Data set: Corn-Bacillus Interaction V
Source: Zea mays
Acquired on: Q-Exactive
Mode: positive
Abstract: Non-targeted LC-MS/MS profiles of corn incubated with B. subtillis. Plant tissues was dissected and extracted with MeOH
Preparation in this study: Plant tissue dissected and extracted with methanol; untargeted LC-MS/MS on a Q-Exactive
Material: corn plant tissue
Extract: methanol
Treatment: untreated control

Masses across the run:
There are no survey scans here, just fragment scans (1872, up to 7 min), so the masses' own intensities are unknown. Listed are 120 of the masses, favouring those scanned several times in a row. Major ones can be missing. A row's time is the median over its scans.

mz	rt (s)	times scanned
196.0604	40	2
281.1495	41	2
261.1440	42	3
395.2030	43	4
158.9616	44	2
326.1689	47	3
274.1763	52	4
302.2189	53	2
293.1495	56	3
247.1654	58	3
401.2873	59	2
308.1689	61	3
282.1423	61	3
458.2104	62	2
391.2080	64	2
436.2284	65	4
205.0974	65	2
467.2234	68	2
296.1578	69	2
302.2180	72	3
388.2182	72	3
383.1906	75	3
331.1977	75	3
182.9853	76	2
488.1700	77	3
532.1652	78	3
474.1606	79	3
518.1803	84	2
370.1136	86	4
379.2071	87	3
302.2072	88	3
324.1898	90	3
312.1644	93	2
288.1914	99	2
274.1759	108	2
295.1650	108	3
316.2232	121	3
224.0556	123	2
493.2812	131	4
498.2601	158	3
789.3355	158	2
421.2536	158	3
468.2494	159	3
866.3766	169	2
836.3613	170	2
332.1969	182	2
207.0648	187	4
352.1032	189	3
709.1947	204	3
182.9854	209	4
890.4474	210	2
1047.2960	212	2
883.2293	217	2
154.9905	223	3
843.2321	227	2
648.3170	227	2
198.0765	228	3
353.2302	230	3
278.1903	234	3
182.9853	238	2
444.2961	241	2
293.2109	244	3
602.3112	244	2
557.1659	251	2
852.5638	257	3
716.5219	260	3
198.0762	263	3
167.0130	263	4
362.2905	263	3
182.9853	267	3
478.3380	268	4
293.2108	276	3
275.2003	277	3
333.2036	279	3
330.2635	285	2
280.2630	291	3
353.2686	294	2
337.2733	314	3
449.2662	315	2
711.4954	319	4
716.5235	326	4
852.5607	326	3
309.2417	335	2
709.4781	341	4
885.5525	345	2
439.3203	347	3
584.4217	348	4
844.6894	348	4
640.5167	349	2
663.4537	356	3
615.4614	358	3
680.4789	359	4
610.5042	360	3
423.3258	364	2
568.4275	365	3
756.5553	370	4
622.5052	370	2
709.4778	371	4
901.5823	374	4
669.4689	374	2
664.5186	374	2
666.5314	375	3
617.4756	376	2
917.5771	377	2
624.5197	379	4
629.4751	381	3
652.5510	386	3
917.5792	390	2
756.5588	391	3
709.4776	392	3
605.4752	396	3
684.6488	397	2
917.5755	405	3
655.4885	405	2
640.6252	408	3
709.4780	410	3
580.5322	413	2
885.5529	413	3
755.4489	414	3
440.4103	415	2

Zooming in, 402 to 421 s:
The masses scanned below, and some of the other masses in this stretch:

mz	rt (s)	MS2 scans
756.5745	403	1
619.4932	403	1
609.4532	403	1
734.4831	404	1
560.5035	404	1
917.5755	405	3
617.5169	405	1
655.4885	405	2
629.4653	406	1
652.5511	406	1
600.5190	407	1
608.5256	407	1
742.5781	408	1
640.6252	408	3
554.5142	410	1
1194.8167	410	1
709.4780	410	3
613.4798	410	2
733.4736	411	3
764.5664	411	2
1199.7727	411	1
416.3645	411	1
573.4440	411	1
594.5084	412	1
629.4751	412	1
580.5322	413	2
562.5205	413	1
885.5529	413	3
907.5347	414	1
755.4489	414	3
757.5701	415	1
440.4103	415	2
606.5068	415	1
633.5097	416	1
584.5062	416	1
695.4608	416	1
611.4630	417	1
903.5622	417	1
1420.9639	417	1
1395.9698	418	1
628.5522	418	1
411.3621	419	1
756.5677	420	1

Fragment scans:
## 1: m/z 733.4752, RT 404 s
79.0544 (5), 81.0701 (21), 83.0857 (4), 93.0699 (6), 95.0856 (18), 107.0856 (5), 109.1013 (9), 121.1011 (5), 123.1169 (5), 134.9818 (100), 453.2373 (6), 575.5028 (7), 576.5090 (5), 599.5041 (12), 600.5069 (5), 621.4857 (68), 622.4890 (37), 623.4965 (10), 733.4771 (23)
[M+Na]+ of C40H71O8P; a weak lead is CCCCCC=CCC=CCCCCCCCC(=O)OCC(COP(=O)(O)OC)OC(=O)CCCCCCCC=CCC=CCCCCC or something close to it. Estimated probability 0.60.
Assigned peaks:
  m/z 79.0544 C6H7+
  m/z 81.0701 C6H9+
  m/z 83.0857 C6H11+
  m/z 93.0699 C7H9+
  m/z 95.0856 C7H11+
  m/z 107.0856 C8H11+
  m/z 109.1013 C8H13+
  m/z 121.1011 C9H13+
  m/z 123.1169 C9H15+
  m/z 134.9818 CH5NaO4P+
  m/z 453.2373 C22H39NaO6P+
  m/z 733.4771 precursor

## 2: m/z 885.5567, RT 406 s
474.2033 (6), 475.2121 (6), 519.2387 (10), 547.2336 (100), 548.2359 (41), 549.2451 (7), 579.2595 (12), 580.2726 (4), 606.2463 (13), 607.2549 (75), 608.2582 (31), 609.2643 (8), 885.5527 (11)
Ion C55H73N4O6+, likely [M+H]+ of C55H72N4O6; structure open. Estimated probability 0.89. Likely class: Tetrapyrroles and derivatives.
Assigned peaks:
  m/z 474.2033 C27H28N3O5+
  m/z 519.2387 C32H31N4O3+
  m/z 547.2336 C33H31N4O4+
  m/z 579.2595 C34H35N4O5+
  m/z 606.2463 C35H34N4O6+•
  m/z 607.2549 C35H35N4O6+
  m/z 885.5527 precursor

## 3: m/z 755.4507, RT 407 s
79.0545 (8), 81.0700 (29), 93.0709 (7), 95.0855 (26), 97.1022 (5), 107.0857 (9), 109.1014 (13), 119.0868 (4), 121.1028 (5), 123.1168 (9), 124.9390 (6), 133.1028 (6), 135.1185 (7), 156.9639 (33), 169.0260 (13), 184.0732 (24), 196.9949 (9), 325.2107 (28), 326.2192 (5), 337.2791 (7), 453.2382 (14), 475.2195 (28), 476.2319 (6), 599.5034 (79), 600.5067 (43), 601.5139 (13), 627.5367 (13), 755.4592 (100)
By mass alone: 123.1168 C9H15+, 109.1014 C8H13+, 107.0857 C8H11+, 95.0855 C7H11+, 93.0709 C7H9+, 81.0700 C6H9+, 79.0545 C6H7+. Formula: undetermined. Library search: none.

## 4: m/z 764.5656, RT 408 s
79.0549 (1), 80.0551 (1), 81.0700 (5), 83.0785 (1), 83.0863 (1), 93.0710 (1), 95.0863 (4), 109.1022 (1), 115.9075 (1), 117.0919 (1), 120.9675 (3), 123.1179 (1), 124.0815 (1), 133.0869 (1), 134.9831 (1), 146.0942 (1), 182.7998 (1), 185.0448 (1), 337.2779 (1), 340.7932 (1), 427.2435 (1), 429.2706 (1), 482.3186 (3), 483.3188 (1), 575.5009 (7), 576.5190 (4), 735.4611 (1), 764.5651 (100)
Ion C42H79NNaO9+, likely [M+Na]+ of C42H79NO9; structure open. A better scan would help confirm this. Estimated probability 0.76.
Assigned peaks:
  m/z 79.0549 C6H7+
  m/z 81.0700 C6H9+
  m/z 83.0863 C6H11+
  m/z 95.0863 C7H11+
  m/z 109.1022 C8H13+
  m/z 117.0919 C6H13O2+
  m/z 146.0942 C8H13NNa+
  m/z 185.0448 C8H9O5+
  m/z 337.2779 C24H35N+•
  m/z 576.5190 C33H70NO6+
  m/z 764.5651 precursor

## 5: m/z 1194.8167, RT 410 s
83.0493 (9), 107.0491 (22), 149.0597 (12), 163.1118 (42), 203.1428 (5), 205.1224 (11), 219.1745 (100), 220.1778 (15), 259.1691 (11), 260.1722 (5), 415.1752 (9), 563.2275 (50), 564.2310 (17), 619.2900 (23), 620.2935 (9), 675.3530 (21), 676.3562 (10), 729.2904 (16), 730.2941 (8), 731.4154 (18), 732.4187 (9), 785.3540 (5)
Likely Antioxidant 1010, CC(C)(C)c1cc(CCC(=O)OCC(COC(=O)CCc2cc(C(C)(C)C)c(O)c(C(C)(C)C)c2)(COC(=O)CCc2cc(C(C)(C)C)c(O)c(C(C)(C)C)c2)COC(=O)CCc2cc(C(C)(C)C)c(O)c(C(C)(C)C)c2)cc(C(C)(C)C)c1O (C73H108O12, [M+NH4]+). Estimated probability 0.84.
Possible structures for C73H108O12 [M+NH4]+ (probability):
  84% Antioxidant 1010, CC(C)(C)c1cc(CCC(=O)OCC(COC(=O)CCc2cc(C(C)(C)C)c(O)c(C(C)(C)C)c2)(COC(=O)CCc2cc(C(C)(C)C)c(O)c(C(C)(C)C)c2)COC(=O)CCc2cc(C(C)(C)C)c(O)c(C(C)(C)C)c2)cc(C(C)(C)C)c1O
  16% something else
Assigned peaks:
  m/z 83.0493 C5H7O+
  m/z 107.0491 C7H7O+ hydroxybenzyl
  m/z 149.0597 C9H9O2+
  m/z 163.1118 C11H15O+
  m/z 203.1428 C14H19O+
  m/z 205.1224 C13H17O2+
  m/z 219.1745 C15H23O+
  m/z 259.1691 C17H23O2+
  m/z 415.1752 C23H27O7+
  m/z 675.3530 C40H51O9+
  m/z 729.2904 C41H45O12+
  m/z 731.4154 C44H59O9+
  m/z 785.3540 C45H53O12+

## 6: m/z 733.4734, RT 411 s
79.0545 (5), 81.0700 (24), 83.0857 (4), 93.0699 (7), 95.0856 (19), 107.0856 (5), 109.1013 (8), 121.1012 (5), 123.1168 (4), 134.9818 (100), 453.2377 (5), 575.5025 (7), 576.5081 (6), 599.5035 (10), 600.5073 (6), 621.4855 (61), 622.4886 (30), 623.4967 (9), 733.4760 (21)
[M+Na]+ of C40H71O8P; a weak lead is CCCCCC=CCC=CCCCCCCCC(=O)OCC(COP(=O)(O)OC)OC(=O)CCCCCCCC=CCC=CCCCCC or something close to it. A better scan would help confirm this. Estimated probability 0.53.
Assigned peaks:
  m/z 79.0545 C6H7+
  m/z 81.0700 C6H9+
  m/z 83.0857 C6H11+
  m/z 93.0699 C7H9+
  m/z 95.0856 C7H11+
  m/z 107.0856 C8H11+
  m/z 109.1013 C8H13+
  m/z 121.1012 C9H13+
  m/z 123.1168 C9H15+
  m/z 134.9818 CH5NaO4P+
  m/z 733.4760 precursor

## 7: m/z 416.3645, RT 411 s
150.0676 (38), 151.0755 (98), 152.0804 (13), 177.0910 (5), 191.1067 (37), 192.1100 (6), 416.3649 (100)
Tentative formulas, best first: C24H51NO2P+, score 0.09. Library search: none.

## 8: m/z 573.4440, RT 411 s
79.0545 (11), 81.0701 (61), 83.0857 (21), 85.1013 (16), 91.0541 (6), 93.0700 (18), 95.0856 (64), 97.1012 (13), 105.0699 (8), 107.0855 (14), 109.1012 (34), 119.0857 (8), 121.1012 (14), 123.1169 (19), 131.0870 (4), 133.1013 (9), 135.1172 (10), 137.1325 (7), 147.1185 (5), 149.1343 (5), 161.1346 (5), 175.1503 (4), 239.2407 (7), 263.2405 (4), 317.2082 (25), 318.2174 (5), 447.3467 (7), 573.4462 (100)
By mass alone: 137.1325 C10H17+, 135.1172 C10H15+, 133.1013 C10H13+, 123.1169 C9H15+, 121.1012 C9H13+, 119.0857 C9H11+, 109.1012 C8H13+, 107.0855 C8H11+, 105.0699 C8H9+, 97.1012 C7H13+, 95.0856 C7H11+, 93.0700 C7H9+, 91.0541 C7H7+, 85.1013 C6H13+, 83.0857 C6H11+, 81.0701 C6H9+, 79.0545 C6H7+. Tentative formulas, best first: C43H57+, score 0.18. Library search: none.

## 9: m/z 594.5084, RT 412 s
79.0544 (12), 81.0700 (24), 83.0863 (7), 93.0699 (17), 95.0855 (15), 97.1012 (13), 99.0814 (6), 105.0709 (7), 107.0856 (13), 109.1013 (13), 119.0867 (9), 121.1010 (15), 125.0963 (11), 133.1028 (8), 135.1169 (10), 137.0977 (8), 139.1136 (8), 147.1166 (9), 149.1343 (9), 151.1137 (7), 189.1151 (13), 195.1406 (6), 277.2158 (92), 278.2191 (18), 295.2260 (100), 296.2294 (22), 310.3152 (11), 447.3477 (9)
Ion C36H68NO5+, likely [M+NH4]+ of C36H64O5; structure open. Estimated probability 0.90.
Assigned peaks:
  m/z 79.0544 C6H7+
  m/z 81.0700 C6H9+
  m/z 83.0863 C6H11+
  m/z 93.0699 C7H9+
  m/z 95.0855 C7H11+
  m/z 97.1012 C7H13+
  m/z 99.0814 C6H11O+
  m/z 107.0856 C8H11+
  m/z 109.1013 C8H13+
  m/z 121.1010 C9H13+
  m/z 125.0963 C8H13O+
  m/z 135.1169 C10H15+
  m/z 147.1166 C11H15+
  m/z 189.1151 C12H15NO+•
  m/z 277.2158 C18H29O2+
  m/z 295.2260 C18H31O3+

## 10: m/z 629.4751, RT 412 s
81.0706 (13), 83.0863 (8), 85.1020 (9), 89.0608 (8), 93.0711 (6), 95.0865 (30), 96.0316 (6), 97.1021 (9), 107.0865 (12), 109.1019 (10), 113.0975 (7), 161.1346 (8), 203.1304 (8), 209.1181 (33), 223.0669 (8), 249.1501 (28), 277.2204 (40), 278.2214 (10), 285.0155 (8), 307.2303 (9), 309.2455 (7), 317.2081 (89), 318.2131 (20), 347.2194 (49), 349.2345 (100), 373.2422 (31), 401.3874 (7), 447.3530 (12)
Best ion formula, uncertain: C37H66NaO6+. Estimated probability 0.51.
Assigned peaks:
  m/z 81.0706 C6H9+
  m/z 83.0863 C6H11+
  m/z 85.1020 C6H13+
  m/z 95.0865 C7H11+
  m/z 97.1021 C7H13+
  m/z 107.0865 C8H11+
  m/z 109.1019 C8H13+
  m/z 209.1181 C12H17O3+
  m/z 317.2081 C18H30NaO3+
  m/z 347.2194 C19H32NaO4+
  m/z 349.2345 C19H34NaO4+

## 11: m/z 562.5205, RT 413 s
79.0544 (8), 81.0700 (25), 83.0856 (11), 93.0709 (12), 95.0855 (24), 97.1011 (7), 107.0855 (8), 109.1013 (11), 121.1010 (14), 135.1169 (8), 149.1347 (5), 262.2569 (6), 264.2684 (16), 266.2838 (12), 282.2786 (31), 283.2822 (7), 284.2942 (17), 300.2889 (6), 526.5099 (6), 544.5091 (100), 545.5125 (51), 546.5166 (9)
Lipid Cer 36:3;O2 (C36H67NO3, [M+H]+); chains and positions are not fixed. Estimated probability 0.94.
Assigned peaks:
  m/z 79.0544 C6H7+
  m/z 81.0700 C6H9+
  m/z 83.0856 C6H11+
  m/z 93.0709 C7H9+
  m/z 95.0855 C7H11+
  m/z 97.1011 C7H13+
  m/z 107.0855 C8H11+
  m/z 109.1013 C8H13+
  m/z 121.1010 C9H13+
  m/z 135.1169 C10H15+
  m/z 264.2684 C18H34N+
  m/z 266.2838 C18H36N+
  m/z 282.2786 C18H36NO+
  m/z 284.2942 C18H38NO+
  m/z 300.2889 C18H38NO2+
  m/z 544.5091 C36H66NO2+

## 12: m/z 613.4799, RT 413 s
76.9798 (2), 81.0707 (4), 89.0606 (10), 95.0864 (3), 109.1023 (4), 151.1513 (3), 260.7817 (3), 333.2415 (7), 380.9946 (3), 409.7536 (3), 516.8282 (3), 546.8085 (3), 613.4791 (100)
Best ion formula, uncertain: C37H66NaO5+. Estimated probability 0.51.
Possible structures for C37H66O5 [M+Na]+ (probability):
  11% annojahnin, CCCCCCCCCCCCC=CCCC(O)C(O)CCCCCCC(=O)CCCCCCCC1=CC(C)OC1=O
  5% CCCCCCCCCCCC1CCC(C2CCC(C(O)CCCCCCCCCCCCC3=CC(C)OC3=O)O2)O1
  4% CCCCCCCCCCC(O)C1CCC(C2CCC(CCCCCCCCCCCCCC3=CC(C)OC3=O)O2)O1
  80% something else
Assigned peaks:
  m/z 81.0707 C6H9+
  m/z 95.0864 C7H11+
  m/z 613.4791 precursor

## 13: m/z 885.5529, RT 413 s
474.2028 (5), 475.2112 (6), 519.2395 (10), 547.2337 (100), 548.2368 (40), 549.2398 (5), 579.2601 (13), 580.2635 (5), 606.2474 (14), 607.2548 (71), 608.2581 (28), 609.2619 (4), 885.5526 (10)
Ion C55H73N4O6+, likely [M+H]+ of C55H72N4O6; structure open. Estimated probability 0.89. Likely class: Tetrapyrroles and derivatives.
Assigned peaks:
  m/z 474.2028 C27H28N3O5+
  m/z 519.2395 C32H31N4O3+
  m/z 547.2337 C33H31N4O4+
  m/z 579.2601 C34H35N4O5+
  m/z 606.2474 C35H34N4O6+•
  m/z 607.2548 C35H35N4O6+
  m/z 885.5526 precursor

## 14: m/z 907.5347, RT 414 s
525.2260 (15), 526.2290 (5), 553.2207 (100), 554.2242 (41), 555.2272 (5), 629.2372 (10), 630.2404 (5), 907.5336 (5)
Appears at about the same time as scan 2, and together they fit one molecule, C55H72N4O6, as [M+H]+ there and [M+Na]+ here. So this ion is probably C55H72N4NaO6+.
Possible structures for C55H72N4O6 [M+Na]+ (probability):
  13% Pheophytin-b, C=Cc1c(C)c2cc3nc(c4c5[nH]c(cc6nc(cc1[nH]2)C(C=O)=C6CC)c(C)c5C(=O)C4C(=O)OC)C(CCC(=O)OCC=C(C)CCCC(C)CCCC(C)CCCC(C)C)C3C
  87% something else

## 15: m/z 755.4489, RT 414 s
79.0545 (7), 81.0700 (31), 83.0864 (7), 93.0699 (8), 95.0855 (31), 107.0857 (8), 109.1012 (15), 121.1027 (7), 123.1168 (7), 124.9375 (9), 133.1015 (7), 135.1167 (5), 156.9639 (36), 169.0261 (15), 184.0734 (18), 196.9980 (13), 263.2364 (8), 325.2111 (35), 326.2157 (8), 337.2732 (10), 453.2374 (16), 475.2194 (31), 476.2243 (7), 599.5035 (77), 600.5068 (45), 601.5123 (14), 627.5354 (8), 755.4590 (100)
By mass alone: 135.1167 C10H15+, 133.1015 C10H13+, 123.1168 C9H15+, 109.1012 C8H13+, 107.0857 C8H11+, 95.0855 C7H11+, 93.0699 C7H9+, 83.0864 C6H11+, 81.0700 C6H9+, 79.0545 C6H7+. Formula: undetermined. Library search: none.

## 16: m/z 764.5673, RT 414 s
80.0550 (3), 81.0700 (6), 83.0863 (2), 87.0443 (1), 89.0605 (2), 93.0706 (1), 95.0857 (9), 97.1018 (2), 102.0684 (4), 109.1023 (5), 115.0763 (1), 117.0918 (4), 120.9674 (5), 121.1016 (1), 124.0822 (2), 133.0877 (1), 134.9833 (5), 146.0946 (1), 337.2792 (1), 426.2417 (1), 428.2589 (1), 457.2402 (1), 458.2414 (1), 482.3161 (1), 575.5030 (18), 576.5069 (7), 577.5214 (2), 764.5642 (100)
A weak lead: HexCer 36:2;O3, C42H79NO9, [M+Na]+. A better scan would help confirm this. Estimated probability 0.64.
Assigned peaks:
  m/z 81.0700 C6H9+
  m/z 83.0863 C6H11+
  m/z 87.0443 C4H7O2+
  m/z 93.0706 C7H9+
  m/z 95.0857 C7H11+
  m/z 97.1018 C7H13+
  m/z 115.0763 C6H11O2+
  m/z 117.0918 C6H13O2+
  m/z 121.1016 C9H13+
  m/z 146.0946 C8H13NNa+
  m/z 457.2402 C21H38NaO9+
  m/z 577.5214 C37H69O4+
  m/z 764.5642 precursor

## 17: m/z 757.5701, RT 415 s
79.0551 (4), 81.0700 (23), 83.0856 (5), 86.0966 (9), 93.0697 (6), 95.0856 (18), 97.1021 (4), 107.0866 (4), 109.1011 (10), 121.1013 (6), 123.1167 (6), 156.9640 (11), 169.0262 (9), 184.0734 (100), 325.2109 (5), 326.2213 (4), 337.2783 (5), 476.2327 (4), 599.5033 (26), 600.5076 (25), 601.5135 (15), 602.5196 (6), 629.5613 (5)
By mass alone: 123.1167 C9H15+, 121.1013 C9H13+, 109.1011 C8H13+, 95.0856 C7H11+, 93.0697 C7H9+, 86.0966 C5H12N+, 83.0856 C6H11+, 81.0700 C6H9+. Formula: undetermined. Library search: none.

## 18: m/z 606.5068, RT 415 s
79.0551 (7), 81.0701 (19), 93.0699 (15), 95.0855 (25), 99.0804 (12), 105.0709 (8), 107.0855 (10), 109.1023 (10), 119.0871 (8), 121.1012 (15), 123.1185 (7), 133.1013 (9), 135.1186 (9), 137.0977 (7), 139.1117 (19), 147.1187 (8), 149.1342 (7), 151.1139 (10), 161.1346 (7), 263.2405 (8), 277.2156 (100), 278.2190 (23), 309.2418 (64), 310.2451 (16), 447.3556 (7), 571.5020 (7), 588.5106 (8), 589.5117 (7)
Ion C37H68NO5+, likely [M+NH4]+ of C37H64O5; structure open. Estimated probability 0.80.
Assigned peaks:
  m/z 79.0551 C6H7+
  m/z 81.0701 C6H9+
  m/z 93.0699 C7H9+
  m/z 95.0855 C7H11+
  m/z 99.0804 C6H11O+
  m/z 105.0709 C8H9+
  m/z 107.0855 C8H11+
  m/z 121.1012 C9H13+
  m/z 133.1013 C10H13+
  m/z 139.1117 C9H15O+
  m/z 277.2156 C18H29O2+
  m/z 309.2418 C19H33O3+

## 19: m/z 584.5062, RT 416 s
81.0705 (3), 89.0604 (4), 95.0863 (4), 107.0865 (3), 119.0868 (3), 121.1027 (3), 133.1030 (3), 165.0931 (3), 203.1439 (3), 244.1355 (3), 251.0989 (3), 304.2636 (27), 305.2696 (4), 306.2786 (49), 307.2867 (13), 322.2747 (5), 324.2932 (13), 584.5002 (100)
Elutes with scan 11, and together they fit one molecule, C36H67NO3, as [M+H]+ there and [M+Na]+ here. From this scan alone: Ion C38H66NO3+, likely [M+H]+ of C38H65NO3; structure open. Estimated probability 0.81. Likely class: Fatty Acyls.
Possible structures for C38H65NO3 [M+H]+ (probability):
  11% CCC=CCC=CCC=CCCCCCCCC(=O)NCCOC(=O)CCCCCCCC=CCC=CCCCCC (in silico)
  89% something else
Assigned peaks:
  m/z 81.0705 C6H9+
  m/z 95.0863 C7H11+
  m/z 107.0865 C8H11+
  m/z 203.1439 C14H19O+
  m/z 304.2636 C20H34NO+
  m/z 306.2786 C20H36NO+
  m/z 322.2747 C20H36NO2+
  m/z 584.5002 precursor

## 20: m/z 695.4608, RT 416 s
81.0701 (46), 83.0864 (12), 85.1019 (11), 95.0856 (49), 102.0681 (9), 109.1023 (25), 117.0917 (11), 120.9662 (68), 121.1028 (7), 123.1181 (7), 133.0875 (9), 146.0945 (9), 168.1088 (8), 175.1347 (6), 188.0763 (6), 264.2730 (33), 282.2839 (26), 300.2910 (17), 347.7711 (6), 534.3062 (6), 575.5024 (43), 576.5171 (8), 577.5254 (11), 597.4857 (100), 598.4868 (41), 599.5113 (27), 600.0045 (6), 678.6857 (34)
Ion C37H69NaO8P+, likely [M+Na]+ of C37H69O8P; structure open.

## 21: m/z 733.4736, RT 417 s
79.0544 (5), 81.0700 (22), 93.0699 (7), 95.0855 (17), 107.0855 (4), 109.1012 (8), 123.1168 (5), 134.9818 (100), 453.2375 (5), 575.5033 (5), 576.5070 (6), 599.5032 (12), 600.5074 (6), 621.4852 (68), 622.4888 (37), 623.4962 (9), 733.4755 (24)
[M+Na]+ of C40H71O8P; a weak lead is CCCCCC=CCC=CCCCCCCCC(=O)OCC(COP(=O)(O)OC)OC(=O)CCCCCCCC=CCC=CCCCCC or something close to it. A better scan would help confirm this. Estimated probability 0.56.
Assigned peaks:
  m/z 79.0544 C6H7+
  m/z 81.0700 C6H9+
  m/z 93.0699 C7H9+
  m/z 95.0855 C7H11+
  m/z 107.0855 C8H11+
  m/z 109.1012 C8H13+
  m/z 123.1168 C9H15+
  m/z 134.9818 CH5NaO4P+
  m/z 733.4755 precursor

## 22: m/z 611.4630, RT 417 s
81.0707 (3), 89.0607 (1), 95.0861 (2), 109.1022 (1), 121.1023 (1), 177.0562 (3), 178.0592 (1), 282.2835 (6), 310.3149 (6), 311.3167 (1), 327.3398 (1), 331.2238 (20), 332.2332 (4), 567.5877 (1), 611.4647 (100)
Comes out with scan 18, and the two masses fit one molecule, C37H64O5, as [M+NH4]+ there and [M+Na]+ here. The ion is then C37H64NaO5+.
Assigned peaks:
  m/z 81.0707 C6H9+
  m/z 95.0861 C7H11+
  m/z 109.1022 C8H13+
  m/z 331.2238 C19H32NaO3+
  m/z 611.4647 precursor

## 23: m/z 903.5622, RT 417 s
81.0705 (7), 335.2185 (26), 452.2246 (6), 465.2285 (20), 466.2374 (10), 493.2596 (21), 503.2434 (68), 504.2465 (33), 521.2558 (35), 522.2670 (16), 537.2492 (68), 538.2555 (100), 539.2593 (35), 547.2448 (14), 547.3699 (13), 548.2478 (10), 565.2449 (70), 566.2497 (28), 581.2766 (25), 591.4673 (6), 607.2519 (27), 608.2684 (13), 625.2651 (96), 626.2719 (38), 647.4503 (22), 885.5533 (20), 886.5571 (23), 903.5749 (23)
Best ion formula, uncertain: C55H75N4O7+. A better scan would help confirm this. Estimated probability 0.73.
Possible structures for C55H74N4O7 [M+H]+ (probability):
  7% C=Cc1c(C)c2cc3nc(c4c5nc(cc6[nH]c(cc1[nH]2)c(C)c6CC)C(C)=C5C(=O)OC4(O)C(=O)OC)C(CCC(=O)OCC=C(C)CCCC(C)CCCC(C)CCCC(C)C)C3C
  4% CCC1=C(C)C2=NC1=CC1=C(C)C3=C(O)C(O)(C(=O)OC)C(=C4NC(=CC5=NC(=C2)C(C(C)=O)=C5C)C(C)C4CCC(=O)OCC=C(C)CCCC(C)CCCC(C)CCCC(C)C)C3=N1
  89% something else
Assigned peaks:
  m/z 81.0705 C6H9+
  m/z 335.2185 C15H31N2O6+
  m/z 466.2374 C31H32NO3+
  m/z 537.2492 C32H33N4O4+
  m/z 538.2555 C29H36N3O7+
  m/z 547.3699 C38H47N2O+
  m/z 565.2449 C33H33N4O5+
  m/z 581.2766 C34H37N4O5+
  m/z 607.2519 C35H35N4O6+
  m/z 625.2651 C35H37N4O7+
  m/z 626.2719 C35H38N4O7+•
  m/z 885.5533 C55H73N4O6+
  m/z 886.5571 C55H74N4O6+•

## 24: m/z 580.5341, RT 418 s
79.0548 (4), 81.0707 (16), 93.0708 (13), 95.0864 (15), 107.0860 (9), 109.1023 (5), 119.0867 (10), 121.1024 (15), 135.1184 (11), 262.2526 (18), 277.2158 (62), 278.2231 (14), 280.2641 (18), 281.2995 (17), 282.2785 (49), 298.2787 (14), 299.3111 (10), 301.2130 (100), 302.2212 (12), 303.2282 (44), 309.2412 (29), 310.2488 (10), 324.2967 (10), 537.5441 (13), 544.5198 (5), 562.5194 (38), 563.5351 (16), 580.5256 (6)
By mass alone: 107.0860 C8H11+, 95.0864 C7H11+, 93.0708 C7H9+, 81.0707 C6H9+. Formula: undetermined. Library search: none.

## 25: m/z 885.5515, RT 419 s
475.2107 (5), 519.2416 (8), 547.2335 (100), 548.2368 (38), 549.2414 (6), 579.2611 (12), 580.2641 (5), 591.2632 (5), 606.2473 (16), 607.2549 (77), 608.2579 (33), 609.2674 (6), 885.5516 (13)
Ion C55H73N4O6+, likely [M+H]+ of C55H72N4O6; structure open. Estimated probability 0.89. Likely class: Tetrapyrroles and derivatives.
Assigned peaks:
  m/z 519.2416 C32H31N4O3+
  m/z 547.2335 C33H31N4O4+
  m/z 579.2611 C34H35N4O5+
  m/z 591.2632 C35H35N4O5+
  m/z 606.2473 C35H34N4O6+•
  m/z 607.2549 C35H35N4O6+
  m/z 609.2674 C35H37N4O6+
  m/z 885.5516 precursor

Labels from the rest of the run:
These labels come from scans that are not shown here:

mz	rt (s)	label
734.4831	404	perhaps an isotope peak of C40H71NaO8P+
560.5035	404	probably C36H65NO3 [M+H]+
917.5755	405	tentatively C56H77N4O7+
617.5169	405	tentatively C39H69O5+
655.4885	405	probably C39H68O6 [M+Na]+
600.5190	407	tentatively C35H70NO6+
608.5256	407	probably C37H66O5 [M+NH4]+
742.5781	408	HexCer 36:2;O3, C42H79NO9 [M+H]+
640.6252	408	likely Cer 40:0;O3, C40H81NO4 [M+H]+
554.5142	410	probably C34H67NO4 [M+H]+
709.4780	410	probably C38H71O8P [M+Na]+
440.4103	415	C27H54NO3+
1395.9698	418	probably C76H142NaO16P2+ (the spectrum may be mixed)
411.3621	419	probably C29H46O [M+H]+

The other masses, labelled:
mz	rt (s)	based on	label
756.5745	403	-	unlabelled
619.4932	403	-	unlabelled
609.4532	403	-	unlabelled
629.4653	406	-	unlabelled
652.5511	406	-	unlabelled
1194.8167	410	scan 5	likely Antioxidant 1010, C73H108O12 [M+NH4]+, usually a lab contaminant
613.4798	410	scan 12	tentatively C37H66NaO5+
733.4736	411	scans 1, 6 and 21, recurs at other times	tentatively CCCCCC=CCC=CCCCCCCCC(=O)OCC(COP(=O)(O)OC)OC(=O)CCCCCCCC=CCC=CCCCCC or an isomer, C40H71O8P [M+Na]+ (perhaps background, or a peak's tail)
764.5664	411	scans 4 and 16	tentatively HexCer 36:2;O3, C42H79NO9 [M+Na]+
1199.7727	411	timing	probably [M+Na]+ of the molecule that gives 1194.8167 (likely Antioxidant 1010), usually a lab contaminant
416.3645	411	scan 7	unlabelled
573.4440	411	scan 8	unlabelled
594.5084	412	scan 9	probably C36H64O5 [M+NH4]+
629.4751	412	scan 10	tentatively C37H66NaO6+
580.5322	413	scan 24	unlabelled
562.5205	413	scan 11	Cer 36:3;O2, C36H67NO3 [M+H]+
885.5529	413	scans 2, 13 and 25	probably C55H72N4O6 [M+H]+
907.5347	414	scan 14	tentatively C55H72N4NaO6+
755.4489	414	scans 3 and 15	unlabelled
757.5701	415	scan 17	unlabelled
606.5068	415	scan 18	probably C37H64O5 [M+NH4]+
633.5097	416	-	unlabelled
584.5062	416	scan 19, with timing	probably C38H65NO3 [M+H]+, though it may just be [M+Na]+ of the molecule that gives 562.5205 (Cer 36:3;O2)
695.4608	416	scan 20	probably C37H69O8P [M+Na]+
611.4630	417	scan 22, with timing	probably [M+Na]+ of the molecule that gives 606.5068 (C37H64O5)
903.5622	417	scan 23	tentatively C55H75N4O7+
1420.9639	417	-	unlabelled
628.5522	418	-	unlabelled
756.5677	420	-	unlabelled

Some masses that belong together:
- At 410 s, 2 masses probably come from one molecule, likely Antioxidant 1010 (C73H108O12), usually a lab contaminant: 1194.8167 [M+NH4]+ and 1199.7727 [M+Na]+.
- At 415 s, 2 masses probably come from one molecule, C37H64O5: 606.5068 [M+NH4]+ and 611.4630 [M+Na]+.